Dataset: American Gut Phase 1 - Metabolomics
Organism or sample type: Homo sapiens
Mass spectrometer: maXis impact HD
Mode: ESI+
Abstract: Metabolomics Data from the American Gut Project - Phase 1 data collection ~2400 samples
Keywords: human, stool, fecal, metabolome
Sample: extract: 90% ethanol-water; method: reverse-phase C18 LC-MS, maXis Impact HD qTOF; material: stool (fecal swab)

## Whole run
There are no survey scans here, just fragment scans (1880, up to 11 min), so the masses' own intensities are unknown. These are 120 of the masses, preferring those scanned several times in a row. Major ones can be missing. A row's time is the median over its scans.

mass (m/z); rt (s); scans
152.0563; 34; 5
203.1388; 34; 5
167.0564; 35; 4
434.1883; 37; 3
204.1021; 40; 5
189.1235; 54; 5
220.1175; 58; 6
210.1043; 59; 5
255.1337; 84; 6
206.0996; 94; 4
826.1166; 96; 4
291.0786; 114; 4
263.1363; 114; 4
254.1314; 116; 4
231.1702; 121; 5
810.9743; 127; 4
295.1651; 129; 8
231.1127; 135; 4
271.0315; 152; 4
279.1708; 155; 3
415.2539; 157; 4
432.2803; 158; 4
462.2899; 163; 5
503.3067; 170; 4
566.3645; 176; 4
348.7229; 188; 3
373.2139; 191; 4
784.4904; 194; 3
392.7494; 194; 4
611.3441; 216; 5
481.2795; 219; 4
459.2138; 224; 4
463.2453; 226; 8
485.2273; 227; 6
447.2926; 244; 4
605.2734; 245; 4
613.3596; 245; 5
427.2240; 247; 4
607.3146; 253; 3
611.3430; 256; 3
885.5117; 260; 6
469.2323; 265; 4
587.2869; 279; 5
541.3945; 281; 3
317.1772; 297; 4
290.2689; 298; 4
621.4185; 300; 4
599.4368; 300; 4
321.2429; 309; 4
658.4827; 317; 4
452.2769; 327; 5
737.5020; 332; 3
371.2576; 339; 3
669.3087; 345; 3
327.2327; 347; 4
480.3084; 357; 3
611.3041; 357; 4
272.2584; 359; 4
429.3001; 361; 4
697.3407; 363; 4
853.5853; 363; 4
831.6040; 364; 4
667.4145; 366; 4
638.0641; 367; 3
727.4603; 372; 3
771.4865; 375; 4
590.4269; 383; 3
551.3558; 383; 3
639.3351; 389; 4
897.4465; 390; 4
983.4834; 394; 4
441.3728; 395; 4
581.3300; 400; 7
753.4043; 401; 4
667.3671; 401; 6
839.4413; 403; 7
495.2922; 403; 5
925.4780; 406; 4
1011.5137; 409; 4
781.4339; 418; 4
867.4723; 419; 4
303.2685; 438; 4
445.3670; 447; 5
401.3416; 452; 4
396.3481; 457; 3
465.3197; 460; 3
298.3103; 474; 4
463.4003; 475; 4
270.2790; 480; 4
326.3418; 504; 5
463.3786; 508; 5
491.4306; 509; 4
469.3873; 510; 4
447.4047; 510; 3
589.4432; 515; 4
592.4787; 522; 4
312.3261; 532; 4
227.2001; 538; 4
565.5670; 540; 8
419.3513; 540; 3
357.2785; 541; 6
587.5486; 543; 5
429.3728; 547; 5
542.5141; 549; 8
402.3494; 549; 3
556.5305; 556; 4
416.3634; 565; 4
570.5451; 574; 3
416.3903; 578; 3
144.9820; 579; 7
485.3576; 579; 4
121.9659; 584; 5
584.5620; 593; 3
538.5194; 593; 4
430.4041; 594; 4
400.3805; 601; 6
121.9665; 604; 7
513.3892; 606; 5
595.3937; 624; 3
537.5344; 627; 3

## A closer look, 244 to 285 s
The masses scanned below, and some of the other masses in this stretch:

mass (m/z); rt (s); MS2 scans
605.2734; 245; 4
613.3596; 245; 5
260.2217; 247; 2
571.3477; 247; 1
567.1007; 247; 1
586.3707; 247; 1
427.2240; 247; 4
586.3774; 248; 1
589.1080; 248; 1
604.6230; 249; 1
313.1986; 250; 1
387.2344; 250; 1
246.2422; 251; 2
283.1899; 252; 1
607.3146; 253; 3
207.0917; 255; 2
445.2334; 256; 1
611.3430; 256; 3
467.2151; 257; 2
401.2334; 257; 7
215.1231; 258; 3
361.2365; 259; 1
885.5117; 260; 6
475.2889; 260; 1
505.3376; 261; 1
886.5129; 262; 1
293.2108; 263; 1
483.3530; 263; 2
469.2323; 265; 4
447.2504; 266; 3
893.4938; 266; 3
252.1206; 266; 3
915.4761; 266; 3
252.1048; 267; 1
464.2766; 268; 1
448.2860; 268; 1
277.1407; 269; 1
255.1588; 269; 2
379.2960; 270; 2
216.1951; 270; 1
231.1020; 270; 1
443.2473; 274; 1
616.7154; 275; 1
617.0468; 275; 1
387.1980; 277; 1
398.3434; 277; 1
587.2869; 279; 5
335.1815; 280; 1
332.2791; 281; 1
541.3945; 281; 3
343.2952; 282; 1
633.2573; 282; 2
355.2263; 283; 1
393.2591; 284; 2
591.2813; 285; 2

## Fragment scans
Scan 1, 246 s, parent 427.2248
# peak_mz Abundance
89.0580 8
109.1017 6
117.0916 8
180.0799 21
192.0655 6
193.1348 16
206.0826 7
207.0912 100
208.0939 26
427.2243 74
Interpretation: Tentatively Pratosartan, CCCc1nc2c(n1Cc1ccc(-c3ccccc3-c3nn[nH]n3)cc1)C(=O)CCCC2 (C25H26N6O, [M+H]+). Likely class: Azoles.
Peaks: 109.1017 = C8H13+ | 180.0799 = C13H10N+ | 207.0912 = C14H11N2+ | 427.2243 = C25H27N6O+ (precursor)
Structure candidates for C25H26N6O [M+H]+, most likely first: Pratosartan, CCCc1nc2c(n1Cc1ccc(-c3ccccc3-c3nn[nH]n3)cc1)C(=O)CCCC2 (0.61) | none of these (0.39)

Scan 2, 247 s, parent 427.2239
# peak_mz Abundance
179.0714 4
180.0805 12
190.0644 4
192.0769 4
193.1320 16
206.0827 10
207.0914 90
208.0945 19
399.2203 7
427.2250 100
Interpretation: Likely Pratosartan, CCCc1nc2c(n1Cc1ccc(-c3ccccc3-c3nn[nH]n3)cc1)C(=O)CCCC2 (C25H26N6O, [M+H]+). Likely class: Benzene and substituted derivatives.
Peaks: 180.0805 = C13H10N+ | 193.1320 = C9H15N5+• | 206.0827 = C14H10N2+• | 207.0914 = C14H11N2+ | 427.2250 = C25H27N6O+ (precursor)
Structure candidates for C25H26N6O [M+H]+, most likely first: Pratosartan, CCCc1nc2c(n1Cc1ccc(-c3ccccc3-c3nn[nH]n3)cc1)C(=O)CCCC2 (0.79) | none of these (0.21)

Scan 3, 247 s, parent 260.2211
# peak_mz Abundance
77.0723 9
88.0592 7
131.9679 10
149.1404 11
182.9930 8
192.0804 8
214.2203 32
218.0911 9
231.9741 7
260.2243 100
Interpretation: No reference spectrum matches. No formula scored well. Low-mass fragments fit 149.1404 C5H17N4O+.

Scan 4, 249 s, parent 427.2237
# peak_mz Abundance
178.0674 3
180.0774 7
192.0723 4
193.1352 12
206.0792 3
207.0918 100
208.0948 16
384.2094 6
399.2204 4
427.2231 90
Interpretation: Tentatively Pratosartan, CCCc1nc2c(n1Cc1ccc(-c3ccccc3-c3nn[nH]n3)cc1)C(=O)CCCC2 (C25H26N6O, [M+H]+). This scan alone may not settle the call.
Peaks: 207.0918 = C14H11N2+ | 427.2231 = C25H27N6O+ (precursor)
Structure candidates for C25H26N6O [M+H]+, most likely first: Pratosartan, CCCc1nc2c(n1Cc1ccc(-c3ccccc3-c3nn[nH]n3)cc1)C(=O)CCCC2 (0.52) | none of these (0.48)

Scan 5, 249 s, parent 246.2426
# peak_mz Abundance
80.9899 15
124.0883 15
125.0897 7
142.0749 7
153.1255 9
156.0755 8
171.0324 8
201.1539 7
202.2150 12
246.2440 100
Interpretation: Ion formula C14H32NO2+; adduct and structure open. This scan alone may not settle the call.

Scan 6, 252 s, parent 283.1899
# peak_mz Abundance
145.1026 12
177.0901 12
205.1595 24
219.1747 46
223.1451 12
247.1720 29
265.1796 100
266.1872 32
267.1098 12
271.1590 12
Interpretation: C16H27O4+; most likely C16H26O4 as [M+H]+. No structure assigned.
Peaks: 205.1595 = C14H21O+ | 219.1747 = C15H23O+ | 265.1796 = C16H25O3+ | 266.1872 = C16H26O3+•

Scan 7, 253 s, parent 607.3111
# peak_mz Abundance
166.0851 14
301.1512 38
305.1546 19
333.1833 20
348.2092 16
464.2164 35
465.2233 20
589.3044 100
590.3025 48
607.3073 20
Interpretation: C33H43N4O7+; most likely C33H42N4O7 as [M+H]+. No structure assigned. Likely class: Tetrapyrroles and derivatives.
Peaks: 166.0851 = C7H10N4O+• | 301.1512 = C12H21N4O5+ | 305.1546 = C21H21O2+ | 348.2092 = C24H28O2+• | 464.2164 = C26H30N3O5+ | 465.2233 = C26H31N3O5+• | 589.3044 = C33H41N4O6+ | 607.3073 = C33H43N4O7+ (precursor)

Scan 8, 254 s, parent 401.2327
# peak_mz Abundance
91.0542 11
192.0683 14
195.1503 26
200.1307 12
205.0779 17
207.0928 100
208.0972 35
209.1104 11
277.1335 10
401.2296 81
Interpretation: Tentative composition C24H33O5+. This scan alone may not settle the call. Some main peaks are unassigned, so the spectrum may be mixed.

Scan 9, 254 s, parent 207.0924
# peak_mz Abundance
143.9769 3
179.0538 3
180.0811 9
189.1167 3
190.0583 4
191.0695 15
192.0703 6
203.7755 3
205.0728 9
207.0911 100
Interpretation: Ion formula C14H11N2+; adduct and structure open. This scan alone may not settle the call.

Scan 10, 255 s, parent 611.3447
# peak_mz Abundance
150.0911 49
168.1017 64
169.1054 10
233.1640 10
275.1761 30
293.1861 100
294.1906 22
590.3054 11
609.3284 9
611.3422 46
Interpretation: C33H47N4O7+; most likely C33H46N4O7 as [M+H]+. No structure assigned. Likely class: Tetrapyrroles and derivatives.
Peaks: 150.0911 = C9H12NO+ | 168.1017 = C9H14NO2+ | 233.1640 = C14H21N2O+ | 275.1761 = C16H23N2O2+ | 293.1861 = C16H25N2O3+ | 611.3422 = C33H47N4O7+ (precursor)

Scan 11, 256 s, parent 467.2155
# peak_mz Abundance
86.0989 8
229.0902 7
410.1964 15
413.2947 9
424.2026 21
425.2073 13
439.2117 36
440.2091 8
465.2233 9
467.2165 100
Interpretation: Ion formula C25H28N6NaO2+; adduct and structure open. Another ion of the same compound would help confirm this.

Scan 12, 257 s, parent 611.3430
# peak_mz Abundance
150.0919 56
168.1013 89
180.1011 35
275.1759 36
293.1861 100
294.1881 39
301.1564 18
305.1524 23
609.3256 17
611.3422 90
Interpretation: C33H47N4O7+; most likely C33H46N4O7 as [M+H]+. No structure assigned. Likely class: Tetrapyrroles and derivatives. This scan alone may not settle the call.
Peaks: 150.0919 = C9H12NO+ | 168.1013 = C9H14NO2+ | 180.1011 = C10H14NO2+ | 275.1759 = C16H23N2O2+ | 293.1861 = C16H25N2O3+ | 301.1564 = C17H21N2O3+ | 305.1524 = C21H21O2+ | 611.3422 = C33H47N4O7+ (precursor)

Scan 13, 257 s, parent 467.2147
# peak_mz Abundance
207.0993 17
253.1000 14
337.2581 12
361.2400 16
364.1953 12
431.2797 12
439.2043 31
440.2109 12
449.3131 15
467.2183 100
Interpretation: C25H28N6NaO2+; most likely C25H28N6O2 as [M+Na]+. No structure assigned. Another ion of the same compound would help confirm this.
Peaks: 207.0993 = C8H11N6O+ | 467.2183 = C25H28N6NaO2+ (precursor)

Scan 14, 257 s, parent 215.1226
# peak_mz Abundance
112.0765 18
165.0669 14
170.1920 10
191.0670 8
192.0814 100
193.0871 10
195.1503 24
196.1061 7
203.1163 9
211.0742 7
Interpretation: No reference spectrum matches. No formula scored well. Low-mass fragments fit 112.0765 C6H10NO+.

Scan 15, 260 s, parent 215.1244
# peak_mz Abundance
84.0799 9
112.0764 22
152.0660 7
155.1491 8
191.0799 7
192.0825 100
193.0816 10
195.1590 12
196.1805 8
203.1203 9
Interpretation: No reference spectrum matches. No formula scored well. Low-mass fragments fit 84.0799 C5H10N+.

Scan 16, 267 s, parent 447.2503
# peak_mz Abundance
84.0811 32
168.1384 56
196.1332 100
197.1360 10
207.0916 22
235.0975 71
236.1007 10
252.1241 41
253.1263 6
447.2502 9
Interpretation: Likely CCCCC(=O)NC1(C(=O)NCc2ccc(-c3ccccc3-c3nn[nH]n3)cc2)CCCC1 (C25H30N6O2, [M+H]+). Likely class: Benzene and substituted derivatives.
Peaks: 84.0811 = C5H10N+ | 168.1384 = C10H18NO+ (piece *C1(NC(=O)CCCC)CCCC1) | 196.1332 = C11H18NO2+ (piece *C(=O)C1(NC(=O)CCCC)CCCC1) | 207.0916 = C14H11N2+ | 235.0975 = C14H11N4+ (piece *Cc1ccc(-c2ccccc2-c2nn[nH]n2)cc1) | 252.1241 = C14H14N5+ (piece *NCc1ccc(-c2ccccc2-c2nn[nH]n2)cc1) | 447.2502 = C25H31N6O2+ (precursor)
Structure candidates for C25H30N6O2 [M+H]+, most likely first: CCCCC(=O)NC1(C(=O)NCc2ccc(-c3ccccc3-c3nn[nH]n3)cc2)CCCC1 (0.74) | none of these (0.26)

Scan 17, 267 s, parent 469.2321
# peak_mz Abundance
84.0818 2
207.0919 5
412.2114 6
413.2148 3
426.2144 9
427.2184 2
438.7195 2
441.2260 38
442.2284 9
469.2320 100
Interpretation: Elutes with scan 16, and together they fit one molecule, C25H30N6O2, as [M+H]+ there and [M+Na]+ here. That would make the ion C25H30N6NaO2+.

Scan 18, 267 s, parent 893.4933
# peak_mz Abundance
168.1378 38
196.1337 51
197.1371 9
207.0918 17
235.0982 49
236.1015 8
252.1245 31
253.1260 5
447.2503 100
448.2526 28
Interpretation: Elutes with scan 16, and the two masses fit one molecule, C25H30N6O2, as [M+H]+ there and [2M+H]+ here. Tentatively CCCCC(=O)NC1(C(=O)NCc2ccc(-c3ccccc3-c3nn[nH]n3)cc2)CCCC1 (C25H30N6O2, [2M+H]+). Another ion of the same compound would help confirm this.
Peaks: 168.1378 = C10H18NO+ | 196.1337 = C11H18NO2+ | 207.0918 = C14H11N2+ | 235.0982 = C14H11N4+

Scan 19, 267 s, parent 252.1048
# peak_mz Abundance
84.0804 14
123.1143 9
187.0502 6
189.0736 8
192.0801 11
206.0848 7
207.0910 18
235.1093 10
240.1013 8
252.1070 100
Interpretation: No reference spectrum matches. No formula scored well. Low-mass fragments fit 84.0804 C5H10N+. Commonly read as 84.0804 (lysine or pipecolate immonium), though other structures fit.

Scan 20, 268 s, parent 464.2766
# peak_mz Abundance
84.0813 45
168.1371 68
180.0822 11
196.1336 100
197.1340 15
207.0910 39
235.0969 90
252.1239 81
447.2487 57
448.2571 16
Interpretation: Appears at about the same time as scan 16, and the two masses fit one molecule, C25H30N6O2, as [M+H]+ there and [M+NH4]+ here. Likely CCCCC(=O)NC1(C(=O)NCc2ccc(-c3ccccc3-c3nn[nH]n3)cc2)CCCC1 (C25H30N6O2, [M+NH4]+).
Peaks: 84.0813 = C5H10N+ | 196.1336 = C11H18NO2+ (piece *C(=O)C1(NC(=O)CCCC)CCCC1) | 207.0910 = C14H11N2+ | 235.0969 = C14H11N4+ (piece *Cc1ccc(-c2ccccc2-c2nn[nH]n2)cc1) | 252.1239 = C14H14N5+ (piece *NCc1ccc(-c2ccccc2-c2nn[nH]n2)cc1) | 447.2487 = C25H31N6O2+ | 448.2571 = C25H32N6O2+•
Structure candidates for C25H30N6O2 [M+NH4]+, most likely first: CCCCC(=O)NC1(C(=O)NCc2ccc(-c3ccccc3-c3nn[nH]n3)cc2)CCCC1 (0.73) | none of these (0.27)

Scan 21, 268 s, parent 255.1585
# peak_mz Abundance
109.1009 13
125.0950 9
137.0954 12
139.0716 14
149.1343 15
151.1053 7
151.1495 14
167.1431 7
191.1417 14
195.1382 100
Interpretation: C14H23O4+; most likely C14H22O4 as [M+H]+. No structure assigned.
Peaks: 109.1009 = C8H13+ | 137.0954 = C9H13O+ | 167.1431 = C11H19O+ | 195.1382 = C12H19O2+

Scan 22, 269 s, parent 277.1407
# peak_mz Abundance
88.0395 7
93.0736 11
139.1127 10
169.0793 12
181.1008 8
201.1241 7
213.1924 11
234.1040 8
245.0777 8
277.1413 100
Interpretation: Elutes with scan 21, and the two masses fit one molecule, C14H22O4, as [M+H]+ there and [M+Na]+ here. The ion is then C14H22NaO4+.

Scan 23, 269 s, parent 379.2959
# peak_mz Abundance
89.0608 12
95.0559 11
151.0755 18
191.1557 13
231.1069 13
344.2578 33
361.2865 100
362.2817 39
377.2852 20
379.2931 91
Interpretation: Tentative composition C22H39N2O3+.

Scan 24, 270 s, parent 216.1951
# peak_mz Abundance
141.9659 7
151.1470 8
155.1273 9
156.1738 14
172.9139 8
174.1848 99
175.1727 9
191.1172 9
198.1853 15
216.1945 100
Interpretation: C12H26NO2+; most likely C12H25NO2 as [M+H]+. No structure assigned.
Peaks: 156.1738 = C10H22N+ | 174.1848 = C10H24NO+ | 198.1853 = C12H24NO+ | 216.1945 = C12H26NO2+ (precursor)

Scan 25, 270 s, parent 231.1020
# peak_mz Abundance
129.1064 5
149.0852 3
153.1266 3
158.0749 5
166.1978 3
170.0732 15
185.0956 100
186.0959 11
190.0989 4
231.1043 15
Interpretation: Tentative composition C14H15O3+. The call may need more than this one scan.
Peaks: 170.0732 = C12H10O+• | 185.0956 = C13H13O+ | 231.1043 = C14H15O3+ (precursor)

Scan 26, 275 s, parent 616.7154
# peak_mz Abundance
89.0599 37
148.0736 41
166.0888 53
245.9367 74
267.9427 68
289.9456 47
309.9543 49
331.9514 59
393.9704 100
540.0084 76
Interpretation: Likely inorganic or metal-containing ion. This scan alone may not settle the call.

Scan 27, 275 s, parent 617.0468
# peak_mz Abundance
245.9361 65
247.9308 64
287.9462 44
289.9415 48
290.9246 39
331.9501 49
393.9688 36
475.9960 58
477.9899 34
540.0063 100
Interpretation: Likely inorganic or metal-containing ion. This scan alone may not settle the call.

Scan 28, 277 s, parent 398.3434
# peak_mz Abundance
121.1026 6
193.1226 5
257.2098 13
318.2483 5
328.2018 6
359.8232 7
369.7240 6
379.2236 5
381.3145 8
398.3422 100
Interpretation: Tentative composition C27H44NO+. This scan alone may not settle the call.

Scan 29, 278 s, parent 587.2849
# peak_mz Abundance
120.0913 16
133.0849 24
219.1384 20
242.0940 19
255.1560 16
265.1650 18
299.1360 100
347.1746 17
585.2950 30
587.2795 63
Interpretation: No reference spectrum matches. No formula scored well.

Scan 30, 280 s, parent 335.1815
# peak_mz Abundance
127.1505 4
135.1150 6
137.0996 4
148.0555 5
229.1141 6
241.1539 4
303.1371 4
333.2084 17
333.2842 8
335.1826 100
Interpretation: Tentative composition C17H28NaO5+. Another ion of the same compound would help confirm this.

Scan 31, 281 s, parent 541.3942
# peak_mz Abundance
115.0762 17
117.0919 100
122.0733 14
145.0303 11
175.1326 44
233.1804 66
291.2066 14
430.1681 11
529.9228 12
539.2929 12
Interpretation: Likely PPG (9), CC(O)COC(C)COC(C)COC(C)COC(C)COC(C)COC(C)COC(C)COC(C)CO (C27H56O10, [M+H]+).
Peaks: 115.0762 = C6H11O2+ | 117.0919 = C6H13O2+ | 122.0733 = C8H10O+• | 175.1326 = C9H19O3+
Structure candidates for C27H56O10 [M+H]+, most likely first: PPG (9), CC(O)COC(C)COC(C)COC(C)COC(C)COC(C)COC(C)COC(C)COC(C)CO (0.83) | none of these (0.17)

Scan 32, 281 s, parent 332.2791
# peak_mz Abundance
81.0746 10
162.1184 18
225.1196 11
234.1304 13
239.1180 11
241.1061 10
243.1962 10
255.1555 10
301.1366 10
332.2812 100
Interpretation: Tentative composition C18H38NO4+.

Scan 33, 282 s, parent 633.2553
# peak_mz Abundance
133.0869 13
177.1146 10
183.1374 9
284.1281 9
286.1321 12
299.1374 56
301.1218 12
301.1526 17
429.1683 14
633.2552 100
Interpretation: Tentative composition C33H37N4O9+. The call may need more than this one scan.
Peaks: 183.1374 = C11H19O2+ | 284.1281 = C17H18NO3+ | 286.1321 = C19H16N3+ | 299.1374 = C17H19N2O3+ | 301.1218 = C21H17O2+ | 301.1526 = C14H23NO6+• | 429.1683 = C27H25O5+ | 633.2552 = C33H37N4O9+ (precursor)

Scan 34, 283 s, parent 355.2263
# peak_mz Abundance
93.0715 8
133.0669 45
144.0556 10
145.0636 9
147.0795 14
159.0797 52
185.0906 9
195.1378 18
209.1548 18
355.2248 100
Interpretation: Tentative composition C23H31O3+.

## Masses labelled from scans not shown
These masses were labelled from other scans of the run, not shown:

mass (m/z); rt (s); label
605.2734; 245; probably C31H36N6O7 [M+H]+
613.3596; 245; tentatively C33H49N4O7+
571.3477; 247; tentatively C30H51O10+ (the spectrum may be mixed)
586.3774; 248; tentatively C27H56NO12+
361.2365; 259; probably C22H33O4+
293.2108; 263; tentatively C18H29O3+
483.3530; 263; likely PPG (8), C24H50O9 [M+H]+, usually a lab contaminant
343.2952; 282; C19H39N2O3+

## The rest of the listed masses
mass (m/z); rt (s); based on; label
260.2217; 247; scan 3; unlabelled
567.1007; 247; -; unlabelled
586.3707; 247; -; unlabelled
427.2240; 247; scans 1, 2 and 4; likely Pratosartan, C25H26N6O [M+H]+
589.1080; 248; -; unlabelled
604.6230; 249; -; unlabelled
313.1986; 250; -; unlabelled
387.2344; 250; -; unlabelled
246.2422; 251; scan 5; probably C14H32NO2+
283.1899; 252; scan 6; probably C16H26O4 [M+H]+
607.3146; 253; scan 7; probably C33H42N4O7 [M+H]+
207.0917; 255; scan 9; probably C14H11N2+
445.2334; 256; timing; probably [M+H]+ of the molecule that gives 467.2151 (C25H28N6O2)
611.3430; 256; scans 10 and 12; probably C33H46N4O7 [M+H]+
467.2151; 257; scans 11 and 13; probably C25H28N6O2 [M+Na]+
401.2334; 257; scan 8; tentatively C24H33O5+ (the spectrum may be mixed)
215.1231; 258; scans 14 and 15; unlabelled
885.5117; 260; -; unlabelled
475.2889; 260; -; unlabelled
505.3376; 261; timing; probably [M+Na]+ of the molecule that gives 483.3530 (likely PPG (8)), usually a lab contaminant
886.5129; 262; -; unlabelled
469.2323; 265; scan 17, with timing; probably [M+Na]+ of the molecule that gives 447.2504 (C25H30N6O2)
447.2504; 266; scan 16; likely CCCCC(=O)NC1(C(=O)NCc2ccc(-c3ccccc3-c3nn[nH]n3)cc2)CCCC1, C25H30N6O2 [M+H]+
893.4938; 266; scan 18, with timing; probably [2M+H]+ of the molecule that gives 447.2504 (C25H30N6O2)
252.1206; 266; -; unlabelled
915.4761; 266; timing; probably [2M+Na]+ of the molecule that gives 447.2504 (C25H30N6O2)
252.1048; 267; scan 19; unlabelled
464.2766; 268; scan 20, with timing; probably [M+NH4]+ of the molecule that gives 447.2504 (C25H30N6O2)
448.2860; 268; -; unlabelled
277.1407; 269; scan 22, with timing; probably [M+Na]+ of the molecule that gives 255.1588 (C14H22O4)
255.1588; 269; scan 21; probably C14H22O4 [M+H]+
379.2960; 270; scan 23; tentatively C22H39N2O3+
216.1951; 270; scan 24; probably C12H25NO2 [M+H]+
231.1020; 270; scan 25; tentatively C14H15O3+
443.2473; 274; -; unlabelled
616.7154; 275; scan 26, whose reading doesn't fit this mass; unlabelled
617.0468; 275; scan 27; probably an inorganic or metal-containing ion
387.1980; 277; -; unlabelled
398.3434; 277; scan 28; tentatively C27H44NO+
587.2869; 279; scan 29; unlabelled
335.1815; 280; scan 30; tentatively C17H28NaO5+
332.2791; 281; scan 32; tentatively C18H38NO4+
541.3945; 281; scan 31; likely PPG (9), C27H56O10 [M+H]+, usually a lab contaminant
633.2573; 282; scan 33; tentatively C33H37N4O9+
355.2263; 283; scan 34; tentatively C23H31O3+
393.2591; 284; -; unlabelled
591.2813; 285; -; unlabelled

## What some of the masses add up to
- At 257 s, 2 masses probably come from one molecule, C25H28N6O2: 467.2151 [M+Na]+ and 445.2334 [M+H]+.
- At 263 s, 2 masses probably come from one molecule, likely PPG (8) (C24H50O9), usually a lab contaminant: 483.3530 [M+H]+ and 505.3376 [M+Na]+.
- At 266 s, 5 masses probably come from one molecule, likely CCCCC(=O)NC1(C(=O)NCc2ccc(-c3ccccc3-c3nn[nH]n3)cc2)CCCC1 (C25H30N6O2): 447.2504 [M+H]+, 469.2323 [M+Na]+, 464.2766 [M+NH4]+, 893.4938 [2M+H]+ and 915.4761 [2M+Na]+.
- At 269 s, 2 masses probably come from one molecule, C14H22O4: 255.1588 [M+H]+ and 277.1407 [M+Na]+.